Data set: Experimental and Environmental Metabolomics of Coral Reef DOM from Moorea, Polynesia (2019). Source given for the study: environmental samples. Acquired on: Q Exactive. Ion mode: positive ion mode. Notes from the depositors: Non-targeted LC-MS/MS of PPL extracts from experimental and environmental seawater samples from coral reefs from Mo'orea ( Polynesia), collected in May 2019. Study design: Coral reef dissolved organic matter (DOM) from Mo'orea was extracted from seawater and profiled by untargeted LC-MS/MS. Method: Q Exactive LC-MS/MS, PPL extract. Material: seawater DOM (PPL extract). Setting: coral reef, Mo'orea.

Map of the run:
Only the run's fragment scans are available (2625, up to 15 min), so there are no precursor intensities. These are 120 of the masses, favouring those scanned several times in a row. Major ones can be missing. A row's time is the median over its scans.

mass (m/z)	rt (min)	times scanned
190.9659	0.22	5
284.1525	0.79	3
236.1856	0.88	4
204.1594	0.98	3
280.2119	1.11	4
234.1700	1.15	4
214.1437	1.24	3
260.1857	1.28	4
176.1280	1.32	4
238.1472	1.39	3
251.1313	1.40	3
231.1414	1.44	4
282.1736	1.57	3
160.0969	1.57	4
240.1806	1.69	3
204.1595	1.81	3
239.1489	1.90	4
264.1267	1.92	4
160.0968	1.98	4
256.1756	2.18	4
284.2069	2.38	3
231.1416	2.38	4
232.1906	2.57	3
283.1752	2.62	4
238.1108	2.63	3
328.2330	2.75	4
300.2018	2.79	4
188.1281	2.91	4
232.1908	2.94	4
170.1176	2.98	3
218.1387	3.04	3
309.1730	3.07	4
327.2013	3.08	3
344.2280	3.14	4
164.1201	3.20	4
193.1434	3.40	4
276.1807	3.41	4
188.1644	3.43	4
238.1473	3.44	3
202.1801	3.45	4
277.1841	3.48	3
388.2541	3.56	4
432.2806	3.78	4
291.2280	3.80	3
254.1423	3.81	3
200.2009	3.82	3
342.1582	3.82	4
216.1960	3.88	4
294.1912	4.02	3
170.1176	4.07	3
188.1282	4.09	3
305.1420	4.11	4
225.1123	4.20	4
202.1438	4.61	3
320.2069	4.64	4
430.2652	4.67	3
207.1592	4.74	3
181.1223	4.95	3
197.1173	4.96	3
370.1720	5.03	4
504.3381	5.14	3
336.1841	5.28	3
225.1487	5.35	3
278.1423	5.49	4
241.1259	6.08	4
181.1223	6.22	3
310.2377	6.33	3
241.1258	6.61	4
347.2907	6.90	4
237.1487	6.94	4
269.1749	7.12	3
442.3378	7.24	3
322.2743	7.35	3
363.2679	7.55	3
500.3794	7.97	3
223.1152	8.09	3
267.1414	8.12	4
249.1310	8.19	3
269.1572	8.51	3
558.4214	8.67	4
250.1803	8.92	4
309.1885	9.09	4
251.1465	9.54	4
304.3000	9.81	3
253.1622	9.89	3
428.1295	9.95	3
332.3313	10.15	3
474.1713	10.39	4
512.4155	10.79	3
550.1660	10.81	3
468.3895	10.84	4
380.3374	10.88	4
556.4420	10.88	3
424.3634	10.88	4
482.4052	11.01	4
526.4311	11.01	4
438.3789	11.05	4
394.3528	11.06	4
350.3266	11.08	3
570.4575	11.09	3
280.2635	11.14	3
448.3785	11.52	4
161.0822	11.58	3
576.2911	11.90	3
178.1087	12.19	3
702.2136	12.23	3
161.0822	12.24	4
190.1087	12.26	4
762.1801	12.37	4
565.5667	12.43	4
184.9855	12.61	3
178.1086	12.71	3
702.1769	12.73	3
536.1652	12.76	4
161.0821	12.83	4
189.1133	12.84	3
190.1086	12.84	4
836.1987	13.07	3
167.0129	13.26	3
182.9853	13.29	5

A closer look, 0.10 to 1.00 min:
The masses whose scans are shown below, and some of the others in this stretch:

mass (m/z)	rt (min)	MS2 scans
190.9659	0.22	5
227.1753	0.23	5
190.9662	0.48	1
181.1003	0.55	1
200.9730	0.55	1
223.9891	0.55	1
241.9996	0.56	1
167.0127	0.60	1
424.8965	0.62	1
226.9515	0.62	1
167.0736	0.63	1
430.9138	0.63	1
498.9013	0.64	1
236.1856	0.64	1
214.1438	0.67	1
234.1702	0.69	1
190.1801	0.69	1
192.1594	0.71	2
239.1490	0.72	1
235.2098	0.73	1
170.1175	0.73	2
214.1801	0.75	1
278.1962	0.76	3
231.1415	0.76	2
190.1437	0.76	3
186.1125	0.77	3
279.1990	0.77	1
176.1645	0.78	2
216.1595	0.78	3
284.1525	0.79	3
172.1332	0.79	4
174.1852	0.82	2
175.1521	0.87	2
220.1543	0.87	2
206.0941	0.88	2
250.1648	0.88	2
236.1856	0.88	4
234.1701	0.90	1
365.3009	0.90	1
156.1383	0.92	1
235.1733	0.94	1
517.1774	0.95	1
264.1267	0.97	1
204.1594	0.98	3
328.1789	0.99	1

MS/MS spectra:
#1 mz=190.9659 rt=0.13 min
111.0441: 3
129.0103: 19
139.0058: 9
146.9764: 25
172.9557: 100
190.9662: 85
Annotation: Likely formula C7H4Cl2O2 ([M+H]+, ion C7H5Cl2O2+). Estimated probability 1.00.
Ranked candidates for C7H4Cl2O2 [M+H]+:
2,4-Dichlorobenzoic acid, O=C(O)c1ccc(Cl)cc1Cl (0.30)
2,6-dichlorobenzoic acid, O=C(O)c1c(Cl)cccc1Cl (0.10)
2,5-dichlorobenzoic acid, O=C(O)c1cc(Cl)ccc1Cl (0.09)
3,4-dichlorobenzoic acid, O=C(O)c1ccc(Cl)c(Cl)c1 (0.05)
2,3-dichlorobenzoic acid, O=C(O)c1cccc(Cl)c1Cl (0.05)
other (0.41)
Peaks:
m/z 146.9764 C6H5Cl2+ loss of CO2
m/z 172.9557 C7H3Cl2O+ loss of H2O
m/z 190.9662 C7H5Cl2O2+ precursor

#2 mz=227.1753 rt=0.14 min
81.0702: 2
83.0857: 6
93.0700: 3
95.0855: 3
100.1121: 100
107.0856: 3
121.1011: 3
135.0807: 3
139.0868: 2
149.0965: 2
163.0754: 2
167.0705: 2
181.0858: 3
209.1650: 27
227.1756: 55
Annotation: Ion formula C12H23N2O2+; adduct and structure open. Estimated probability 1.00.
Peaks:
m/z 83.0857 C6H11+ loss of C6H12N2O2
m/z 100.1121 C6H14N+ loss of C6H9NO2
m/z 209.1650 C12H21N2O+ loss of H2O
m/z 227.1756 C12H23N2O2+ precursor

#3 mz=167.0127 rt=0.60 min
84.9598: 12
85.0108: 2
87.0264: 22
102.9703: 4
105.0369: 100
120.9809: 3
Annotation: Reads as inorganic or metal-containing ion. A better scan would help confirm this. Estimated probability 0.77.

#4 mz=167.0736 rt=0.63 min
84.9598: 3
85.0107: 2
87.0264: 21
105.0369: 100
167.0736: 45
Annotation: Likely 2-[2-(2-hydroxyethylsulfanyl)ethoxy]ethanol, OCCOCCSCCO (C6H14O3S, [M+H]+). Estimated probability 0.70.
Ranked candidates for C6H14O3S [M+H]+:
2-[2-(2-hydroxyethylsulfanyl)ethoxy]ethanol, OCCOCCSCCO (0.70)
other (0.30)
Peaks:
m/z 87.0264 C4H7S+
m/z 105.0369 C4H9OS+ loss of C2H6O2
m/z 167.0736 C6H15O3S+ precursor

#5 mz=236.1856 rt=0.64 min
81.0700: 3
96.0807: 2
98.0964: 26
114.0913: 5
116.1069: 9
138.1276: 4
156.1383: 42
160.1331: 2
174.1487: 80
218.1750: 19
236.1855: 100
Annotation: Ion formula C11H26NO4+; adduct and structure open. Estimated probability 1.00.
Peaks:
m/z 98.0964 C6H12N+
m/z 114.0913 C6H12NO+
m/z 116.1069 C6H14NO+ loss of C5H12O3
m/z 138.1276 C9H16N+
m/z 156.1383 C9H18NO+
m/z 174.1487 C9H20NO2+ loss of C2H6O2
m/z 218.1750 C11H24NO3+ loss of H2O
m/z 236.1855 C11H26NO4+ precursor

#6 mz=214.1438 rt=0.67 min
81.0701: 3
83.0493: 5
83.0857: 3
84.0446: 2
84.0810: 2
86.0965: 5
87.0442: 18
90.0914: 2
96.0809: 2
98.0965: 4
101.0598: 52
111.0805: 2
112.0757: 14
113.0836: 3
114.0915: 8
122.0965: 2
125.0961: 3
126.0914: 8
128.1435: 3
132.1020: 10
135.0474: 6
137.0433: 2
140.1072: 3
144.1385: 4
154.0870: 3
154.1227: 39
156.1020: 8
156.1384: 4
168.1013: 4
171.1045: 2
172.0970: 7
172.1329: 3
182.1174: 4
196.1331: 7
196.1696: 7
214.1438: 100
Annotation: Ion formula C11H20NO3+; adduct and structure open. Estimated probability 1.00.
Peaks:
m/z 81.0701 C6H9+ loss of C5H11NO3
m/z 83.0493 C5H7O+ loss of C6H13NO2
m/z 83.0857 C6H11+ loss of C5H9NO3
m/z 84.0446 C4H6NO+ loss of C7H14O2
m/z 84.0810 C5H10N+ loss of C6H10O3
m/z 86.0965 C5H12N+ loss of C6H8O3
m/z 87.0442 C4H7O2+ loss of C7H13NO
m/z 90.0914 C4H12NO+ loss of C7H8O2
m/z 96.0809 C6H10N+ loss of C5H10O3
m/z 98.0965 C6H12N+ loss of C5H8O3
m/z 101.0598 C5H9O2+ loss of C6H11NO
m/z 111.0805 C7H11O+ loss of C4H9NO2
m/z 112.0757 C6H10NO+ loss of C5H10O2
m/z 114.0915 C6H12NO+ loss of C5H8O2
m/z 122.0965 C8H12N+ loss of C3H8O3
m/z 125.0961 C8H13O+ loss of C3H7NO2
m/z 126.0914 C7H12NO+ loss of C4H8O2
m/z 128.1435 C8H18N+ loss of C3H2O3
m/z 132.1020 C6H14NO2+ loss of C5H6O
m/z 140.1072 C8H14NO+ loss of C3H6O2
m/z 144.1385 C8H18NO+ loss of C3H2O2
m/z 154.0870 C8H12NO2+ loss of C3H8O
m/z 154.1227 C9H16NO+ loss of C2H4O2
m/z 156.1020 C8H14NO2+ loss of C3H6O
m/z 156.1384 C9H18NO+ loss of C2H2O2
m/z 168.1013 C9H14NO2+ loss of C2H6O
m/z 172.0970 C8H14NO3+ loss of C3H6
m/z 172.1329 C9H18NO2+ loss of C2H2O
m/z 182.1174 C10H16NO2+ loss of CH4O
m/z 196.1331 C11H18NO2+ loss of H2O
m/z 214.1438 C11H20NO3+ precursor

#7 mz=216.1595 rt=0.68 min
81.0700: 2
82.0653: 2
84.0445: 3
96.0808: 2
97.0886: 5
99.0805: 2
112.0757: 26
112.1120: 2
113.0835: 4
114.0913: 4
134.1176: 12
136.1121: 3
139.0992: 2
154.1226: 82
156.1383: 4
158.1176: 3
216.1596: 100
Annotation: Ion formula C11H22NO3+; adduct and structure open. Estimated probability 1.00.
Peaks:
m/z 112.0757 C6H10NO+ loss of C5H12O2
m/z 114.0913 C6H12NO+ loss of C5H10O2
m/z 134.1176 C6H16NO2+ loss of C5H6O
m/z 154.1226 C9H16NO+ loss of C2H6O2
m/z 156.1383 C9H18NO+ loss of C2H4O2
m/z 216.1596 C11H22NO3+ precursor

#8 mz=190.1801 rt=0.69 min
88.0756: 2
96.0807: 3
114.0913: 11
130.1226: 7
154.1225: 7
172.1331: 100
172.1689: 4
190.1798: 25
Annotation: Tentative composition C10H24NO2+. Much of the strong signal is not assigned to this ion.

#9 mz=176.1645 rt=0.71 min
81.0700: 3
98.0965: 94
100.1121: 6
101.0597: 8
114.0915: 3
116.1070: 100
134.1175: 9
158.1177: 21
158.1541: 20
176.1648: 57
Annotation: Likely formula C9H21NO2 ([M+H]+, ion C9H22NO2+). Estimated probability 0.96. Likely class: Organonitrogen compounds.
Ranked candidates for C9H21NO2 [M+H]+:
1-[2-hydroxypropyl(propyl)amino]propan-2-ol, CCCN(CC(C)O)CC(C)O (0.13)
other (0.87)
Peaks:
m/z 98.0965 C6H12N+
m/z 100.1121 C6H14N+ loss of C3H8O2
m/z 116.1070 C6H14NO+ loss of C3H8O
m/z 134.1175 C6H16NO2+ loss of C3H6
m/z 158.1541 C9H20NO+ loss of H2O
m/z 176.1648 C9H22NO2+ precursor

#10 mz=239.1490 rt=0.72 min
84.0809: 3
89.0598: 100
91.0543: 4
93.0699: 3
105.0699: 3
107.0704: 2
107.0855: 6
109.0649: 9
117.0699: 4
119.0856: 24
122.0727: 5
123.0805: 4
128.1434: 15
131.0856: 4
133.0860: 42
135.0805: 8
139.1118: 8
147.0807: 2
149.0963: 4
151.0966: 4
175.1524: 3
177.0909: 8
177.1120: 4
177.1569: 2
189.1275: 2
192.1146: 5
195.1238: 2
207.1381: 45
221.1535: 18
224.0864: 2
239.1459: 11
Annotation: pentaethylene glycol, OCCOCCOCCOCCOCCO; C10H22O6, [M+H]+. No standard was run. Estimated probability 0.93.
Ranked candidates for C10H22O6 [M+H]+:
pentaethylene glycol, OCCOCCOCCOCCOCCO (0.93)
other (0.07)
Peaks:
m/z 89.0598 C4H9O2+ loss of C6H14O4
m/z 107.0855 C8H11+
m/z 109.0649 C7H9O+
m/z 119.0856 C9H11+
m/z 131.0856 C10H11+
m/z 133.0860 C6H13O3+ loss of C4H10O3
m/z 135.0805 C9H11O+
m/z 139.1118 C9H15O+
m/z 177.1120 C8H17O4+ loss of C2H6O2

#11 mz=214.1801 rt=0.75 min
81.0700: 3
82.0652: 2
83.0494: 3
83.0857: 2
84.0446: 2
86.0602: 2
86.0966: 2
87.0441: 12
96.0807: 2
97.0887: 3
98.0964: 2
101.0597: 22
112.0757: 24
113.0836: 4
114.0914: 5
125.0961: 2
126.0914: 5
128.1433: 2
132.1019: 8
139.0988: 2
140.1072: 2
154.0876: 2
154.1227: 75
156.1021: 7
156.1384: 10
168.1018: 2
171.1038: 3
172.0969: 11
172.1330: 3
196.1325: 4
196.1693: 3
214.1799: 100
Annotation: Ion formula C12H24NO2+; adduct and structure open. Estimated probability 0.98.
Peaks:
m/z 87.0441 C4H7O2+ loss of C8H17N
m/z 101.0597 C5H9O2+ loss of C7H15N
m/z 112.0757 C6H10NO+ loss of C6H14O
m/z 114.0914 C6H12NO+ loss of C6H12O
m/z 126.0914 C7H12NO+ loss of C5H12O
m/z 132.1019 C6H14NO2+ loss of C6H10
m/z 154.1227 C9H16NO+ loss of C3H8O
m/z 156.1021 C8H14NO2+ loss of C4H10
m/z 156.1384 C9H18NO+ loss of C3H6O
m/z 214.1799 C12H24NO2+ precursor

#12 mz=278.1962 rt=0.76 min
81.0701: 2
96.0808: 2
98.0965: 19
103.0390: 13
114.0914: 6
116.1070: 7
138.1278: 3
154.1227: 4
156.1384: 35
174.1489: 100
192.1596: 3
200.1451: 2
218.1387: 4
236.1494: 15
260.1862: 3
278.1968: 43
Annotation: Ion formula C13H28NO5+; adduct and structure open. Estimated probability 0.97. Likely class: Carboxylic acids and derivatives.
Peaks:
m/z 98.0965 C6H12N+ loss of C7H16O5
m/z 103.0390 C4H7O3+ loss of C9H21NO2
m/z 114.0914 C6H12NO+ loss of C7H16O4
m/z 116.1070 C6H14NO+ loss of C7H14O4
m/z 156.1384 C9H18NO+ loss of C4H10O4
m/z 174.1489 C9H20NO2+ loss of C4H8O3
m/z 218.1387 C10H20NO4+ loss of C3H8O
m/z 236.1494 C10H22NO5+ loss of C3H6
m/z 278.1968 C13H28NO5+ precursor

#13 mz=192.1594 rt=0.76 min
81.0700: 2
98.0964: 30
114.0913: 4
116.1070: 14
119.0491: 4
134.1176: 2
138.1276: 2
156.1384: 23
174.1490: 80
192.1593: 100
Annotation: Level 2: Triisopropanolamine | C9H21NO3 | [M+H]+ | CC(O)CN(CC(C)O)CC(C)O Isomers are not excluded.
Peaks:
m/z 81.0700 C6H9+
m/z 98.0964 C6H12N+
m/z 114.0913 C6H12NO+
m/z 116.1070 C6H14NO+ loss of C3H8O2
m/z 138.1276 C9H16N+ loss of 3 H2O
m/z 156.1384 C9H18NO+ loss of 2 H2O
m/z 174.1490 C9H20NO2+ loss of H2O
m/z 192.1593 C9H22NO3+ precursor

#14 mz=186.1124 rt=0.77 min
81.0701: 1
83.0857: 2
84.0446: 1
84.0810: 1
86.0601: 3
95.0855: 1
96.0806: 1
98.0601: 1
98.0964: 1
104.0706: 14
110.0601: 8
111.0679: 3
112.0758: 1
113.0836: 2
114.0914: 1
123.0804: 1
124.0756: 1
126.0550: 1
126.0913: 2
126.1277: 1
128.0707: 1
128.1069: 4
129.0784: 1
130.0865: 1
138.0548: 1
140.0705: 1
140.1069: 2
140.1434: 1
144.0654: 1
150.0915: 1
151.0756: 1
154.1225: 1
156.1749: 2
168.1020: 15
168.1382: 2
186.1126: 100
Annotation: Ion formula C9H16NO3+; adduct and structure open. Estimated probability 1.00.
Peaks:
m/z 81.0701 C6H9+ loss of C3H7NO3
m/z 83.0857 C6H11+ loss of C3H5NO3
m/z 84.0446 C4H6NO+ loss of C5H10O2
m/z 84.0810 C5H10N+ loss of C4H6O3
m/z 86.0601 C4H8NO+ loss of C5H8O2
m/z 95.0855 C7H11+ loss of C2H5NO3
m/z 98.0601 C5H8NO+ loss of C4H8O2
m/z 98.0964 C6H12N+ loss of C3H4O3
m/z 104.0706 C4H10NO2+ loss of C5H6O
m/z 110.0601 C6H8NO+ loss of C3H8O2
m/z 112.0758 C6H10NO+ loss of C3H6O2
m/z 114.0914 C6H12NO+ loss of C3H4O2
m/z 123.0804 C8H11O+ loss of CH5NO2
m/z 124.0756 C7H10NO+ loss of C2H6O2
m/z 126.0550 C6H8NO2+ loss of C3H8O
m/z 126.0913 C7H12NO+ loss of C2H4O2
m/z 128.0707 C6H10NO2+ loss of C3H6O
m/z 128.1069 C7H14NO+ loss of C2H2O2
m/z 130.0865 C6H12NO2+ loss of C3H4O
m/z 138.0548 C7H8NO2+
m/z 140.0705 C7H10NO2+ loss of C2H6O
m/z 140.1069 C8H14NO+ loss of CH2O2
m/z 144.0654 C6H10NO3+ loss of C3H6
m/z 150.0915 C9H12NO+ loss of 2 H2O
m/z 151.0756 C9H11O2+ loss of H2O + NH3
m/z 168.1020 C9H14NO2+ loss of H2O
m/z 186.1126 C9H16NO3+ precursor

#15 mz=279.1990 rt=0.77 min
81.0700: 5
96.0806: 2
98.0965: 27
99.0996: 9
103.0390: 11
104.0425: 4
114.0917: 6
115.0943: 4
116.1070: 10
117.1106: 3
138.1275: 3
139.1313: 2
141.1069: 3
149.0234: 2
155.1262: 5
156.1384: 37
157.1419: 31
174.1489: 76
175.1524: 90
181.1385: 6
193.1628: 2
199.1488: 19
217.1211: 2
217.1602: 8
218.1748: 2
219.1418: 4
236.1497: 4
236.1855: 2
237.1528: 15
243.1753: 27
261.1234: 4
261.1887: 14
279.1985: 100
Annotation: Tentative composition C13H28NO5+. What was isolated is the M+1 isotope of that ion.

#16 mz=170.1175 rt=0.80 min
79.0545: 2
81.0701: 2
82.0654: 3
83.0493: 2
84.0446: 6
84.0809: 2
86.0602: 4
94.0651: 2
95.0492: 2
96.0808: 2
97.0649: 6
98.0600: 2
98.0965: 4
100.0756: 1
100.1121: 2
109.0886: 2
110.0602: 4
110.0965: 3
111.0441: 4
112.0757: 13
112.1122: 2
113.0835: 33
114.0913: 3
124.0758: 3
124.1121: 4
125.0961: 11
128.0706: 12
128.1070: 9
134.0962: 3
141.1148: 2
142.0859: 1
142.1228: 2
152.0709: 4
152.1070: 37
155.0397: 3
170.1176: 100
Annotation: Ion formula C9H16NO2+; adduct and structure open. Estimated probability 1.00.
Peaks:
m/z 79.0545 C6H7+ loss of C3H9NO2
m/z 81.0701 C6H9+ loss of C3H7NO2
m/z 82.0654 C5H8N+ loss of C4H8O2
m/z 83.0493 C5H7O+ loss of C4H9NO
m/z 84.0446 C4H6NO+ loss of C5H10O
m/z 84.0809 C5H10N+ loss of C4H6O2
m/z 86.0602 C4H8NO+ loss of C5H8O
m/z 94.0651 C6H8N+ loss of C3H8O2
m/z 95.0492 C6H7O+ loss of C3H9NO
m/z 96.0808 C6H10N+ loss of C3H6O2
m/z 97.0649 C6H9O+ loss of C3H7NO
m/z 98.0600 C5H8NO+ loss of C4H8O
m/z 98.0965 C6H12N+ loss of C3H4O2
m/z 100.1121 C6H14N+ loss of C3H2O2
m/z 110.0602 C6H8NO+ loss of C3H8O
m/z 110.0965 C7H12N+ loss of C2H4O2
m/z 111.0441 C6H7O2+ loss of C3H9N
m/z 112.0757 C6H10NO+ loss of C3H6O
m/z 112.1122 C7H14N+ loss of C2H2O2
m/z 114.0913 C6H12NO+ loss of C3H4O
m/z 124.0758 C7H10NO+ loss of C2H6O
m/z 124.1121 C8H14N+ loss of CH2O2
m/z 125.0961 C8H13O+ loss of CH3NO
m/z 128.0706 C6H10NO2+ loss of C3H6
m/z 128.1070 C7H14NO+ loss of C2H2O
m/z 134.0962 C9H12N+ loss of 2 H2O
m/z 142.1228 C8H16NO+ loss of CO
m/z 152.1070 C9H14NO+ loss of H2O
m/z 170.1176 C9H16NO2+ precursor

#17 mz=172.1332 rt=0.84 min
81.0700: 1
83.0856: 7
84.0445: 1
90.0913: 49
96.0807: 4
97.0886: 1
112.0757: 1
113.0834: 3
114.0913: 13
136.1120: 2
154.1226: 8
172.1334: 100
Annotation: Ion formula C9H18NO2+; adduct and structure open. Estimated probability 1.00.
Peaks:
m/z 83.0856 C6H11+ loss of C3H7NO2
m/z 90.0913 C4H12NO+ loss of C5H6O
m/z 96.0807 C6H10N+ loss of C3H8O2
m/z 114.0913 C6H12NO+ loss of C3H6O
m/z 154.1226 C9H16NO+ loss of H2O
m/z 172.1334 C9H18NO2+ precursor

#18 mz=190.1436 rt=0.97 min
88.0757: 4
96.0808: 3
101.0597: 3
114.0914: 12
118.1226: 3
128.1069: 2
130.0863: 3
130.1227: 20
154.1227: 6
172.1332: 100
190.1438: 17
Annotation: Likely formula C9H19NO3 ([M+H]+, ion C9H20NO3+). Estimated probability 0.94.
Peaks:
m/z 88.0757 C4H10NO+ loss of C5H10O2
m/z 114.0914 C6H12NO+ loss of C3H8O2
m/z 130.1227 C7H16NO+ loss of C2H4O2
m/z 154.1227 C9H16NO+ loss of 2 H2O
m/z 172.1332 C9H18NO2+ loss of H2O
m/z 190.1438 C9H20NO3+ precursor

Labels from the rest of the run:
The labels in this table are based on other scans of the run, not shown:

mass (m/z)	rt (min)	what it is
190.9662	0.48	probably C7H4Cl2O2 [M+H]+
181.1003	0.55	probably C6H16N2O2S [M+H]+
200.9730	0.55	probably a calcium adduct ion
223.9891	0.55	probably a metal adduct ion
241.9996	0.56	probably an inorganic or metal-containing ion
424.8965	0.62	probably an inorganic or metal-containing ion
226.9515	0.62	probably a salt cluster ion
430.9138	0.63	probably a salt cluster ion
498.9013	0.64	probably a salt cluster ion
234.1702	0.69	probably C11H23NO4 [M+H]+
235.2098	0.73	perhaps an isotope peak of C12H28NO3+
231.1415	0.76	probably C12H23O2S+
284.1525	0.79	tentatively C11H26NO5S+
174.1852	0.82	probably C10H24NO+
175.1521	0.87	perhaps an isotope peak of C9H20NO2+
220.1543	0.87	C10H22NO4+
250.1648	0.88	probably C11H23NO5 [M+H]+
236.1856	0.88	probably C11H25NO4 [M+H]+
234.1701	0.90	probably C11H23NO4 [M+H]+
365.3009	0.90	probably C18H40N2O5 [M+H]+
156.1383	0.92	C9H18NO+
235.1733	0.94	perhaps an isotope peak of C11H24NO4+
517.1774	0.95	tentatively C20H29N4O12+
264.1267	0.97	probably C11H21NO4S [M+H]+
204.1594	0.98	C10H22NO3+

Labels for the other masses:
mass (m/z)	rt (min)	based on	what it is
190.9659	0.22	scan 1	probably C7H4Cl2O2 [M+H]+
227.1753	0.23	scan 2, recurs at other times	C12H23N2O2+ (perhaps background, or a peak's tail)
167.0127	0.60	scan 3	probably an inorganic or metal-containing ion
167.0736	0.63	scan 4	likely 2-[2-(2-hydroxyethylsulfanyl)ethoxy]ethanol, C6H14O3S [M+H]+, usually a lab contaminant
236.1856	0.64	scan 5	C11H26NO4+
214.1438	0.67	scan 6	C11H20NO3+
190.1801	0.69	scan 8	tentatively C10H24NO2+ (the spectrum may be mixed)
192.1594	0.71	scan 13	putatively Triisopropanolamine, C9H21NO3 [M+H]+, usually a lab contaminant
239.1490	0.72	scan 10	pentaethylene glycol, C10H22O6 [M+H]+, usually a lab contaminant
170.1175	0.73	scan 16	C9H16NO2+
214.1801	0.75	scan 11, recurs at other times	C12H24NO2+ (perhaps background, or a peak's tail)
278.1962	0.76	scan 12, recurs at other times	C13H28NO5+ (perhaps background, or a peak's tail)
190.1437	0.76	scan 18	probably C9H19NO3 [M+H]+
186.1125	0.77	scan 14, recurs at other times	C9H16NO3+ (perhaps background, or a peak's tail)
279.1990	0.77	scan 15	perhaps an isotope peak of C13H28NO5+
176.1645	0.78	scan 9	probably C9H21NO2 [M+H]+
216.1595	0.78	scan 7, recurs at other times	C11H22NO3+ (perhaps background, or a peak's tail)
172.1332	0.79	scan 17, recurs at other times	C9H18NO2+ (perhaps background, or a peak's tail)
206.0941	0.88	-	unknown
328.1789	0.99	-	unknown